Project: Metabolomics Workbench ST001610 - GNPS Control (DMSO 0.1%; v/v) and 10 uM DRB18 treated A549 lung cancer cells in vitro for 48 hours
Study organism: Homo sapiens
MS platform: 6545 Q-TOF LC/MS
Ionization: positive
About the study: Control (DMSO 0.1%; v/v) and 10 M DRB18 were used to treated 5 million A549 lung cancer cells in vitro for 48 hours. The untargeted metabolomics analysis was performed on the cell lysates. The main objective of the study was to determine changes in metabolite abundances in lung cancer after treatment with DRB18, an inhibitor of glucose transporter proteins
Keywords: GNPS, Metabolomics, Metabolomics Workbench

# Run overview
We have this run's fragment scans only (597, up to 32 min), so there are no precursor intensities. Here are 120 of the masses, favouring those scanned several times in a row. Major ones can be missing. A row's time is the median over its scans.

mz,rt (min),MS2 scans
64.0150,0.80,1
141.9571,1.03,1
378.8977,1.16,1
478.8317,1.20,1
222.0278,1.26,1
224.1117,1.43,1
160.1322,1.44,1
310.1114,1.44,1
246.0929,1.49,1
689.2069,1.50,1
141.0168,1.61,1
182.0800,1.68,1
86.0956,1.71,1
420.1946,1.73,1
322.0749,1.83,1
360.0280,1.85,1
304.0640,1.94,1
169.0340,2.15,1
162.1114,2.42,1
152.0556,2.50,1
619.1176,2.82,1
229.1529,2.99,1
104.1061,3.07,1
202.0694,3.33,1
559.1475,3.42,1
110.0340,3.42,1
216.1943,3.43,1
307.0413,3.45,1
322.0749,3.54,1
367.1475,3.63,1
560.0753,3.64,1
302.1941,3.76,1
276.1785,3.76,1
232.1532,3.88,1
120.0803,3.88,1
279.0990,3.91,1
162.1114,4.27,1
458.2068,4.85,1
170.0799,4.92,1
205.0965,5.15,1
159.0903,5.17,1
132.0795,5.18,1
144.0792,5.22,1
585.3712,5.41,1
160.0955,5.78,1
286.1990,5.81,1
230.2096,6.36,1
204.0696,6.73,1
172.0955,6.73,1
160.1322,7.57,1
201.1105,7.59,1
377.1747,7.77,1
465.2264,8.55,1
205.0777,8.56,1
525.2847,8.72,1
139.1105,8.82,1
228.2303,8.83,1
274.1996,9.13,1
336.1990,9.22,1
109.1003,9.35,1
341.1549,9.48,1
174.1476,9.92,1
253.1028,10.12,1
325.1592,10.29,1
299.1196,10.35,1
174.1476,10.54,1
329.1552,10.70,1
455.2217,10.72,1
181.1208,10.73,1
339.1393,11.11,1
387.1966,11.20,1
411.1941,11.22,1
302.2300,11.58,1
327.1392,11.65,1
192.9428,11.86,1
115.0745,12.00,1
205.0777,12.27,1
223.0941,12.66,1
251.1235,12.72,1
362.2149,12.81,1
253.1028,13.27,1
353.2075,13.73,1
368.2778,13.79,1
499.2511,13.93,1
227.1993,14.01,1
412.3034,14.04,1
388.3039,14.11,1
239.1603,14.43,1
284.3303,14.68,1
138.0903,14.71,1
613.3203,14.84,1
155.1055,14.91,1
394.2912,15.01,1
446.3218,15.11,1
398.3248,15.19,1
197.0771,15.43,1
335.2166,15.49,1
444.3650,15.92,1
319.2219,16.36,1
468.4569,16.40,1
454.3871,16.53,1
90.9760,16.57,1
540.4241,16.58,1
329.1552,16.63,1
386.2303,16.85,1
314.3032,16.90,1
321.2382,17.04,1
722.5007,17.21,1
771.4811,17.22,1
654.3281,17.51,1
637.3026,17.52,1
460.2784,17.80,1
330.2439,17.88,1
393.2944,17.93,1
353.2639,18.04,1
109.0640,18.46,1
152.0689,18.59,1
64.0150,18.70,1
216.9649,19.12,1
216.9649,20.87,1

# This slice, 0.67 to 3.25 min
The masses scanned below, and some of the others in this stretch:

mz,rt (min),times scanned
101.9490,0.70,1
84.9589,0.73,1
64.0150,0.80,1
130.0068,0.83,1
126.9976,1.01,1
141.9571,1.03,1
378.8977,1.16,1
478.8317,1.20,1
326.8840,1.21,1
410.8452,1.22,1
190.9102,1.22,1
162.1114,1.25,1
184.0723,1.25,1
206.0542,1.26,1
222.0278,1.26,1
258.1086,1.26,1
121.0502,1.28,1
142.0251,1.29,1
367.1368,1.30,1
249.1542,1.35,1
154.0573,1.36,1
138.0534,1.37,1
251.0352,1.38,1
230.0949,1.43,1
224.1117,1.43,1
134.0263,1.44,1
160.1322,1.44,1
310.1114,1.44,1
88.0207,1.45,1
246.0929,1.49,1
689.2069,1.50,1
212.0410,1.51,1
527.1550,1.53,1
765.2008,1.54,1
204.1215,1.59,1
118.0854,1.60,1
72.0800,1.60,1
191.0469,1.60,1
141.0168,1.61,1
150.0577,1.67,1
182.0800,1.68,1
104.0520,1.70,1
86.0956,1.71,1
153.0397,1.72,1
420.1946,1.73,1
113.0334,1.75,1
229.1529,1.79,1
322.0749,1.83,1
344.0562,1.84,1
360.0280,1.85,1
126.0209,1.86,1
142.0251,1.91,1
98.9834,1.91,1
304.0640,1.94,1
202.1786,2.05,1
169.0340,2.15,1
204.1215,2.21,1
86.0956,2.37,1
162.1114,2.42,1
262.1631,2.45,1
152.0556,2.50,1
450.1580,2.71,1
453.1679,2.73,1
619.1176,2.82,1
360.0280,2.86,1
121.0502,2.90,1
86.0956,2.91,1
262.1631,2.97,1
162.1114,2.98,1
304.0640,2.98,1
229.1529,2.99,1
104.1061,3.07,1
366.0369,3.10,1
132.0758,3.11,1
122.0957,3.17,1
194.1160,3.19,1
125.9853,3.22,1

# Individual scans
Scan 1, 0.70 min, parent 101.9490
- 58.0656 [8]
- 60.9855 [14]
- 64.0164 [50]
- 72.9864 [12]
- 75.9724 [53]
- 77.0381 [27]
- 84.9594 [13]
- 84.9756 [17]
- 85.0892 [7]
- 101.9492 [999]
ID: No annotation.

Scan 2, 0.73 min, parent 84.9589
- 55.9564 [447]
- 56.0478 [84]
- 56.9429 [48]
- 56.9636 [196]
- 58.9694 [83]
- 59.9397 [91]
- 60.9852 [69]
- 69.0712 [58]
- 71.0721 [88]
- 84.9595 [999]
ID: Likely inorganic or metal-containing ion. (p = 0.80)

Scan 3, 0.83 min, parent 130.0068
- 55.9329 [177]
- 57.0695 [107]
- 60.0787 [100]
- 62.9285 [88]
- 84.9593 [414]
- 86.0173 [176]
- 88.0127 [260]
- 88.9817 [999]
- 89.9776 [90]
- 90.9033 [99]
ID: Precursor loses CO2 to 86.0173.

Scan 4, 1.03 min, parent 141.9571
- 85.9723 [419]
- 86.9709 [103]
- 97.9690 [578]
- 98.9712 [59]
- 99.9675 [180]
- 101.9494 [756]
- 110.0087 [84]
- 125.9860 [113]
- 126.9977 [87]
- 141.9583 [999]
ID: Likely inorganic or metal-containing ion. (p = 0.80)

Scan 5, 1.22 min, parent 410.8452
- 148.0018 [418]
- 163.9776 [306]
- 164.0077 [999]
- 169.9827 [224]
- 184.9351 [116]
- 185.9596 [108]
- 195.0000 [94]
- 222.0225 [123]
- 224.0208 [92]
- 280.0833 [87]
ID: No annotation.

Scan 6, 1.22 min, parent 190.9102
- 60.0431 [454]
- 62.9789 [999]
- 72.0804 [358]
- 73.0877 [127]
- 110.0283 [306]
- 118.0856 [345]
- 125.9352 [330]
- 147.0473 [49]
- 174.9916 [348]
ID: Not annotated.

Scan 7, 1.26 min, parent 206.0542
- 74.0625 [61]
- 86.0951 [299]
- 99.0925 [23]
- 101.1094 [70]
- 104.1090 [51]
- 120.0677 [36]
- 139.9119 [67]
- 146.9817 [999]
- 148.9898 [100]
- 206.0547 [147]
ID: Ion formula C5H14NNaO4P+; adduct and structure open. This ion alone may not settle the call. (p = 0.98).
Peak formulas, by exact mass: 86.0951: C5H12N+ (H2NaO4P lost); 146.9817: C2H5NaO4P+ (C3H9N lost); 206.0547: C5H14NNaO4P+ (precursor)

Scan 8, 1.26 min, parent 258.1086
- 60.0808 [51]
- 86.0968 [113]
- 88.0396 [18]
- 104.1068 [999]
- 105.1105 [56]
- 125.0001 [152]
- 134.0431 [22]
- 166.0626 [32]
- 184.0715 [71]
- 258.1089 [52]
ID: [M]+ of Glycero-3-phosphocholine (C8H21NO6P); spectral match. C[N+](C)(C)CCOP(=O)(O)OCC(O)CO.
Peak formulas, by exact mass: 60.0808: C3H10N+ (C5H11O6P lost); 86.0968: C5H12N+ (C3H9O6P lost); 104.1068: C5H14NO+ (C3H7O5P lost); 125.0001: C2H6O4P+ (C6H15NO2 lost); 184.0715: C5H15NO4P+ (C3H6O2 lost); 258.1089: C8H21NO6P+ (precursor)

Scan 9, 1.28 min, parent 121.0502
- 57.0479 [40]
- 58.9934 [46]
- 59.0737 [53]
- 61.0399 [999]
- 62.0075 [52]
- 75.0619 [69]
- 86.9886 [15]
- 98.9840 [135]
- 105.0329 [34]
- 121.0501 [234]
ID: Ion formula probably C5H5N4+. Some main peaks are unassigned, so the spectrum may be mixed.

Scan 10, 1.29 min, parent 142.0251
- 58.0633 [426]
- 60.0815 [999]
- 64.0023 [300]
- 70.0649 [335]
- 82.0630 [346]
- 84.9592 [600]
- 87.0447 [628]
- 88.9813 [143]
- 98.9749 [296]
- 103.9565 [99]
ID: Ion formula probably C2H9NO4P+. Some main peaks are unassigned, so the spectrum may be mixed.

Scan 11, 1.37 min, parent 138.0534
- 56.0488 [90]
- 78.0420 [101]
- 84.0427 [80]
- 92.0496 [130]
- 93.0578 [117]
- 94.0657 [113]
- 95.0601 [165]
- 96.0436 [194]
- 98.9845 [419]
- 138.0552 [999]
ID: Ion formula probably C7H8NO2+.

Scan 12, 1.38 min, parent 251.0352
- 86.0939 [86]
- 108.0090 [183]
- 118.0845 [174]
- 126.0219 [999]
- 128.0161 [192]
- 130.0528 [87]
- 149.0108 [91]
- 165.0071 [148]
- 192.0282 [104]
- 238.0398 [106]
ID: Ion formula probably C4H15N2O6S2+. This spectrum alone may not be enough to confirm it. (p = 0.58).
Peak formulas, by exact mass: 126.0219: C2H8NO3S+ (C2H7NO3S lost)

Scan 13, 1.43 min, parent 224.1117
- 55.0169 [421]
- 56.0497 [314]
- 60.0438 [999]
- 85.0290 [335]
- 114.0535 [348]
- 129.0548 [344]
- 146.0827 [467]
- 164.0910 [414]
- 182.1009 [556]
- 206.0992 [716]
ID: Ion C8H18NO6+, likely [M+H]+ of C8H17NO6; structure open. (p = 0.97).
Candidates for C8H17NO6 [M+H]+, with the chance of each: N-(1,3,4,5,6-pentahydroxyhexan-2-yl)acetamide, CC(=O)NC(CO)C(O)C(O)C(O)CO: 0.45; N-[(2S,3R,4R,5R)-2,3,4,5,6-pentahydroxyhexyl]acetamide, CC(=O)NCC(O)C(O)C(O)C(O)CO: 0.10; CC(=O)NC(CO)C(O)C(CO)OCO: 0.04; not listed: 0.41
Peak formulas, by exact mass: 55.0169: C3H3O+; 56.0497: C3H6N+ (C5H12O6 lost); 60.0438: C2H6NO+ (C6H12O5 lost); 85.0290: C4H5O2+; 114.0535: C5H8NO2+; 129.0548: C6H9O3+; 164.0910: C6H14NO4+ (C2H4O2 lost); 182.1009: C6H16NO5+ (C2H2O lost)

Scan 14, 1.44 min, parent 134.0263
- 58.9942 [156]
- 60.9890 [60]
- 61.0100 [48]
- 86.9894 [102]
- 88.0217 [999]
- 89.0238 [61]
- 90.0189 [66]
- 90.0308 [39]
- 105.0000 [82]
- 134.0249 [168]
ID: Thiazolidine-4-carboxylic acid, C4H7NO2S, [M+H]+, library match (level 2). SMILES O=C(O)C1CSCN1.
Peak formulas, by exact mass: 58.9942: C2H3S+ (C2H5NO2 lost); 61.0100: C2H5S+ (C2H3NO2 lost); 86.9894: C3H3OS+ (CH5NO lost); 88.0217: C3H6NS+ (CH2O2 lost); 105.0000: C3H5O2S+ (CH3N lost)

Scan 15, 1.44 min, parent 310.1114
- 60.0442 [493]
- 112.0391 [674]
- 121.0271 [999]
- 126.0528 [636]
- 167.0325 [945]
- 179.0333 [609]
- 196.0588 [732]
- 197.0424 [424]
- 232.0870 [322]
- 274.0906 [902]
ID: [M+H]+ of C11H19NO9; best candidate, uncertain: N-acetylneuraminate, CC(=O)NC1C(O)CC(O)(C(=O)O)OC1C(O)C(O)CO. (p = 0.63).
Candidates for C11H19NO9 [M+H]+, with the chance of each: N-acetylneuraminate, CC(=O)NC1C(O)CC(O)(C(=O)O)OC1C(O)C(O)CO: 0.63; Aceneuramic acid, CC(=O)NC(C(O)CC(=O)C(=O)O)C(O)C(O)C(O)CO: 0.10; CC(=O)NC1C(O)CC2(OC1C(O)C(O)CO)OC2(O)O: 0.04; CC(=O)NC1C(O)CC(O)(C(=O)O)OC(C(O)CO)C1O: 0.04; CC(=O)NC(C(O)C(O)CO)C1OC(O)(C(=O)O)CC1O: 0.03; not listed: 0.16
Peak formulas, by exact mass: 60.0442: C2H6NO+; 112.0391: C5H6NO2+ (C6H14O7 lost); 121.0271: C7H5O2+; 167.0325: C8H7O4+; 179.0333: C9H7O4+; 196.0588: C9H10NO4+; 197.0424: C9H9O5+; 274.0906: C11H16NO7+ (2 H2O lost)

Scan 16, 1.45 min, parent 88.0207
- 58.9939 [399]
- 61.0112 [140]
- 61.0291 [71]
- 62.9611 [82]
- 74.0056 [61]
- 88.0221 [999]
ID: Ion formula C3H6NS+; adduct and structure open. Possibly formed in the source. (p = 0.92).
Peak formulas, by exact mass: 58.9939: C2H3S+ (CH3N lost); 61.0112: C2H5S+ (HCN lost); 74.0056: C2H4NS+ (CH2 lost); 88.0221: C3H6NS+ (precursor)

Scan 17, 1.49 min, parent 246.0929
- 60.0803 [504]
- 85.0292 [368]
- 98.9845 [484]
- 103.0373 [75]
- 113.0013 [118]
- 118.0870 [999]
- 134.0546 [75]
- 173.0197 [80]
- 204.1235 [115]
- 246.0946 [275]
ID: Elutes with scan 13, and together they fit one molecule, C8H17NO6, as [M+H]+ there and [M+Na]+ here. The ion is then C8H17NNaO6+.
Peak formulas, by exact mass: 60.0803: C3H10N+ (C5H7NaO6 lost); 85.0292: C4H5O2+; 118.0870: C5H12NO2+ (C3H5NaO4 lost); 246.0946: C8H17NNaO6+ (precursor)

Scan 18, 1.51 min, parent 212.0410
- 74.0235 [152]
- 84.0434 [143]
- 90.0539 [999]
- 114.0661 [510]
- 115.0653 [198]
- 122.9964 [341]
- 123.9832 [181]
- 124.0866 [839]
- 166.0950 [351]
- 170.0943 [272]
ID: [M+H]+ of C4H10N3O5P; best candidate, uncertain: Phosphocreatine, CN(CC(=O)O)C(=N)NP(=O)(O)O.

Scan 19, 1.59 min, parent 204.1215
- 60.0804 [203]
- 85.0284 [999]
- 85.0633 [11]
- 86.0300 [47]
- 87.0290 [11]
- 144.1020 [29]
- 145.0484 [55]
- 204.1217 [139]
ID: Ion formula C9H18NO4+; adduct and structure open. (p = 1.00). Class: Carboxylic acids and derivatives.
Peak formulas, by exact mass: 60.0804: C3H10N+ (C6H8O4 lost); 85.0284: C4H5O2+ (C5H13NO2 lost); 145.0484: C6H9O4+ (C3H9N lost); 204.1217: C9H18NO4+ (precursor)

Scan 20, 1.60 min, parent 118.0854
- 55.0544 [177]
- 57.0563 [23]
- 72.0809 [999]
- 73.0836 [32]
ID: Ion formula C5H12NO2+; adduct and structure open. (p = 1.00).
Peak formulas, by exact mass: 55.0544: C4H7+ (CH5NO2 lost); 72.0809: C4H10N+ (CH2O2 lost)

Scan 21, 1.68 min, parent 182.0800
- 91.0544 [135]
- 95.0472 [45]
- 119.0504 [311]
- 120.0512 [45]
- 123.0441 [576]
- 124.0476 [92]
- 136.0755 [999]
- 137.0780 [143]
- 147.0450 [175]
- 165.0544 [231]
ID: Ion formula C9H12NO3+; adduct and structure open. (p = 1.00).
Peak formulas, by exact mass: 91.0544: C7H7+ (C2H5NO3 lost); 123.0441: C7H7O2+ (C2H5NO lost); 136.0755: C8H10NO+ (CH2O2 lost); 165.0544: C9H9O3+ (NH3 lost)

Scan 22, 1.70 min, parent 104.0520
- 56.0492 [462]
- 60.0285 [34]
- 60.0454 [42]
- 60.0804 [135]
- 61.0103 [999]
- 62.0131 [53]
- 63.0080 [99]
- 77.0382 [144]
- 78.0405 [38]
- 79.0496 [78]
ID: Ion formula C4H10NS+; adduct and structure open. Possibly formed in the source. (p = 0.96).
Peak formulas, by exact mass: 56.0492: C3H6N+ (CH4S lost); 60.0804: C3H10N+ (CS lost); 61.0103: C2H5S+ (C2H5N lost)

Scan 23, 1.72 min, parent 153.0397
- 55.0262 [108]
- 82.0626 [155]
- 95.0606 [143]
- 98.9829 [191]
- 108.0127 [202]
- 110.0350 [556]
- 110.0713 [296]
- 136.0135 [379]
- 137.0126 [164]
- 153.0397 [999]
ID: Ion C5H5N4O2+, likely [M+H]+ of C5H4N4O2; structure open.

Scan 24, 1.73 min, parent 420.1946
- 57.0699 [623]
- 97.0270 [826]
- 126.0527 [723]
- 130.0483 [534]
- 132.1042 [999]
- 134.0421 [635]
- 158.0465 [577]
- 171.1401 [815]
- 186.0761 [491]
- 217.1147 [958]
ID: Low-mass fragments fit 57.0699 C4H9+.

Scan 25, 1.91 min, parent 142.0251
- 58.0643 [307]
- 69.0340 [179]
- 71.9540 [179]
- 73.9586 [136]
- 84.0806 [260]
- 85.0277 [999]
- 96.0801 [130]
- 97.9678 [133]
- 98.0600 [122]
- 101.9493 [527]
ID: Low-mass fragments fit 85.0277 C4H5O2+, 69.0340 C4H5O+, 58.0643 C3H8N+.

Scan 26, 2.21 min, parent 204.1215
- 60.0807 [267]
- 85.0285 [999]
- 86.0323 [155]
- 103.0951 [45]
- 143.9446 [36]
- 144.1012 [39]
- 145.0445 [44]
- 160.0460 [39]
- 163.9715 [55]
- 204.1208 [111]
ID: Ion formula C9H18NO4+; adduct and structure open. (p = 1.00). Class: Carboxylic acids and derivatives.
Peak formulas, by exact mass: 60.0807: C3H10N+ (C6H8O4 lost); 85.0285: C4H5O2+ (C5H13NO2 lost); 204.1208: C9H18NO4+ (precursor)

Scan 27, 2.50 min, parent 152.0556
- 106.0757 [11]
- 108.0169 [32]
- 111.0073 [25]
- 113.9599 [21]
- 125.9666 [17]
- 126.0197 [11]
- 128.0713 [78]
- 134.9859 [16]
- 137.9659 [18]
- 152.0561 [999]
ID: No annotation.

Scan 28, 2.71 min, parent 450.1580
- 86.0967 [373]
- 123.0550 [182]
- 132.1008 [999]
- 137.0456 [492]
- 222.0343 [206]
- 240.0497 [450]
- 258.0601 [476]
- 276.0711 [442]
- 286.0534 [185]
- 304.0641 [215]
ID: Ion formula probably C18H28NO12+. (p = 0.57).
Peak formulas, by exact mass: 86.0967: C5H12N+; 132.1008: C6H14NO2+; 137.0456: C7H7NO2+•; 240.0497: C10H10NO6+; 258.0601: C10H12NO7+ (C8H16O5 lost); 276.0711: C10H14NO8+ (C8H14O4 lost); 286.0534: C11H12NO8+ (C7H16O4 lost); 304.0641: C11H14NO9+ (C7H14O3 lost)

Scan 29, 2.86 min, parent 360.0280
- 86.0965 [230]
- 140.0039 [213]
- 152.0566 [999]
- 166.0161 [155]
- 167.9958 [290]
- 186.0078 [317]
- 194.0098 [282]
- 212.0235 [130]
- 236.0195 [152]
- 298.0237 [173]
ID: Low-mass fragments fit 86.0965 C5H12N+. Often a marker: 86.0965 (leucine or isoleucine immonium); isomers are possible. Formula candidates: C12H14N3O6S2+ 0.11.

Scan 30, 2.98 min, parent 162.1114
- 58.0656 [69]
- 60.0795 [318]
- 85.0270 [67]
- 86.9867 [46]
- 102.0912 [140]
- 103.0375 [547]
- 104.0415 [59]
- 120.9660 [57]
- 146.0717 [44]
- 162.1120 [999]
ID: Ion formula C7H16NO3+; adduct and structure open. (p = 1.00).
Peak formulas, by exact mass: 58.0656: C3H8N+ (C4H8O3 lost); 60.0795: C3H10N+ (C4H6O3 lost); 102.0912: C5H12NO+ (C2H4O2 lost); 103.0375: C4H7O3+ (C3H9N lost); 162.1120: C7H16NO3+ (precursor)

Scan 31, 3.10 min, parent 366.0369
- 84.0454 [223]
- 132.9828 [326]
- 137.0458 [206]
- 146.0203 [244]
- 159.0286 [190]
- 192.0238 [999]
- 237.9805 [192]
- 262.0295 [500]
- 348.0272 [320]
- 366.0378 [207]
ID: Precursor loses H2O to 348.0272. Formula candidates: C14H12N3O7S+ 0.73; C10H18NNaO8PS+ 0.11. Top candidate: [M+H]+ of C14H11N3O7S. Assuming C14H12N3O7S+: fragments: 348.0272 C14H10N3O6S+, 192.0238 C4H6N3O6+, 159.0286 C6H7O5+.

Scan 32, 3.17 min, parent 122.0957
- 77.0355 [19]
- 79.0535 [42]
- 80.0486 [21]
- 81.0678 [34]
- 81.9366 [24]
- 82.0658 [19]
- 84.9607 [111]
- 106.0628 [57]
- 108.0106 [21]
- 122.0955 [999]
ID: Ion formula C8H12N+; adduct and structure open.

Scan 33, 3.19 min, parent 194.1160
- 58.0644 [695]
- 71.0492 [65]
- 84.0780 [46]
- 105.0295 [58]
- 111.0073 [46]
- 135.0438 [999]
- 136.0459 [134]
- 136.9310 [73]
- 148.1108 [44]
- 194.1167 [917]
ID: Ion formula probably C11H16NO2+. This spectrum alone may not be enough to confirm it. (p = 0.59).
Peak formulas, by exact mass: 58.0644: C3H8N+ (C8H8O2 lost); 71.0492: C4H7O+ (C7H9NO lost); 135.0438: C8H7O2+ (C3H9N lost); 148.1108: C10H14N+ (CH2O2 lost); 194.1167: C11H16NO2+ (precursor)

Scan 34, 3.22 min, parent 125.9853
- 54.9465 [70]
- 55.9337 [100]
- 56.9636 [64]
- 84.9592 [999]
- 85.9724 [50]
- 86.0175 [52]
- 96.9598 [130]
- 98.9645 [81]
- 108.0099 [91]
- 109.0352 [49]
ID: Likely inorganic or metal-containing ion. (p = 0.80)

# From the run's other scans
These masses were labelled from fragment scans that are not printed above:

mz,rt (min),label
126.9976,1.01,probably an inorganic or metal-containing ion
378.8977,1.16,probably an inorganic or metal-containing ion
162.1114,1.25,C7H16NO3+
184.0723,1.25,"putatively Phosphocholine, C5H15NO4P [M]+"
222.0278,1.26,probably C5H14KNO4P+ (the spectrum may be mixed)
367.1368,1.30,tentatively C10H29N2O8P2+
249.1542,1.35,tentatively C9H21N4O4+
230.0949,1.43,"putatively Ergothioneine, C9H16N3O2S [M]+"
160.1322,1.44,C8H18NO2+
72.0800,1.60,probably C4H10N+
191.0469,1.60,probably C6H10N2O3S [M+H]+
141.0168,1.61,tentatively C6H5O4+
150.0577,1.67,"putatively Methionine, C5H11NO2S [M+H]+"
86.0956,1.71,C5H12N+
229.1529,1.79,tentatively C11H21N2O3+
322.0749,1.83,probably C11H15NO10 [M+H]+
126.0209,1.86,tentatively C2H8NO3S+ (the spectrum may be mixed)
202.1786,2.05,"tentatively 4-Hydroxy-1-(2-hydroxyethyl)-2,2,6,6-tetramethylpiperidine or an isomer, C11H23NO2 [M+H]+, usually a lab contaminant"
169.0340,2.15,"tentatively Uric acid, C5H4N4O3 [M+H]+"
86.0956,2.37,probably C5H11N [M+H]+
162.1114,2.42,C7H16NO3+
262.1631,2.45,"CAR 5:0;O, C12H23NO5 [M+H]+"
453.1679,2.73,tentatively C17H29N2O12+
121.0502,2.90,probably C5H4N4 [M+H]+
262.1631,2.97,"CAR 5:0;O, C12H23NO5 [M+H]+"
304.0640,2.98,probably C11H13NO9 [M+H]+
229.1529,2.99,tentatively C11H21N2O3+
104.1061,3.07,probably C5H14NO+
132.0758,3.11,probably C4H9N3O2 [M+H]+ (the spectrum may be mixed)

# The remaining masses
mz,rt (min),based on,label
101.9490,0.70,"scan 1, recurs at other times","unknown (perhaps background, or a peak's tail)"
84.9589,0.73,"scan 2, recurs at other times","probably an inorganic or metal-containing ion (perhaps background, or a peak's tail)"
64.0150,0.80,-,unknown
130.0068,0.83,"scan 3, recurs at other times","unknown (perhaps background, or a peak's tail)"
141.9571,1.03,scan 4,probably an inorganic or metal-containing ion
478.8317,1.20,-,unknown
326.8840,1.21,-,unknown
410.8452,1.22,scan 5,unknown
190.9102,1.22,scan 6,unknown
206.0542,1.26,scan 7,probably C5H14NNaO4P+
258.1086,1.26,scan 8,"putatively Glycero-3-phosphocholine, C8H21NO6P [M]+"
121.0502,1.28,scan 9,tentatively C5H5N4+ (the spectrum may be mixed)
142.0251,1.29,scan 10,tentatively C2H9NO4P+ (the spectrum may be mixed)
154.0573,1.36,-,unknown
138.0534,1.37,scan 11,tentatively C7H8NO2+
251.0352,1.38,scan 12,tentatively C4H15N2O6S2+
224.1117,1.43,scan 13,probably C8H17NO6 [M+H]+
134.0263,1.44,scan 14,"putatively Thiazolidine-4-carboxylic acid, C4H7NO2S [M+H]+"
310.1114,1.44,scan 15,"tentatively N-acetylneuraminate, C11H19NO9 [M+H]+"
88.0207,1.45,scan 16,C3H6NS+
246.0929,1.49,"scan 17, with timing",probably [M+Na]+ of the molecule that gives 224.1117 (C8H17NO6)
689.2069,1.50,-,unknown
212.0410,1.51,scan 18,"tentatively Phosphocreatine, C4H10N3O5P [M+H]+"
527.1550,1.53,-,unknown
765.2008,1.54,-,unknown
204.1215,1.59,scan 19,C9H18NO4+
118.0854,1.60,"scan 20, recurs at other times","C5H12NO2+ (perhaps background, or a peak's tail)"
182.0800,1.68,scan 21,C9H12NO3+
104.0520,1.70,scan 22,C4H10NS+
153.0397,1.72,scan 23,probably C5H4N4O2 [M+H]+
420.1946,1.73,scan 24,unknown
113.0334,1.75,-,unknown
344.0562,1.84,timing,probably [M+Na]+ of the molecule that gives 322.0749 (C11H15NO10)
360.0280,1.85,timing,probably [M+K]+ of the molecule that gives 322.0749 (C11H15NO10)
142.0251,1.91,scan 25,unknown
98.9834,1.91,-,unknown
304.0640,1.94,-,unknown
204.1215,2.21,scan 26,C9H18NO4+
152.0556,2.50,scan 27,unknown
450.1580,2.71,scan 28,tentatively C18H28NO12+
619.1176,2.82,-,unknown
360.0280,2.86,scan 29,unknown
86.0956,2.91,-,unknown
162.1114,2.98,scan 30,C7H16NO3+
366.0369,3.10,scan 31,unknown
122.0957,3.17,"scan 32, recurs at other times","probably C8H12N+ (perhaps background, or a peak's tail)"
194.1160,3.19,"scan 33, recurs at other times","tentatively C11H16NO2+ (perhaps background, or a peak's tail)"
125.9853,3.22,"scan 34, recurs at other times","probably an inorganic or metal-containing ion (perhaps background, or a peak's tail)"

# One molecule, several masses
- At 1.43 min, 2 masses probably come from one molecule, C8H17NO6: 224.1117 [M+H]+ and 246.0929 [M+Na]+.
- At 1.83 min, 3 masses probably come from one molecule, C11H15NO10: 322.0749 [M+H]+, 344.0562 [M+Na]+ and 360.0280 [M+K]+.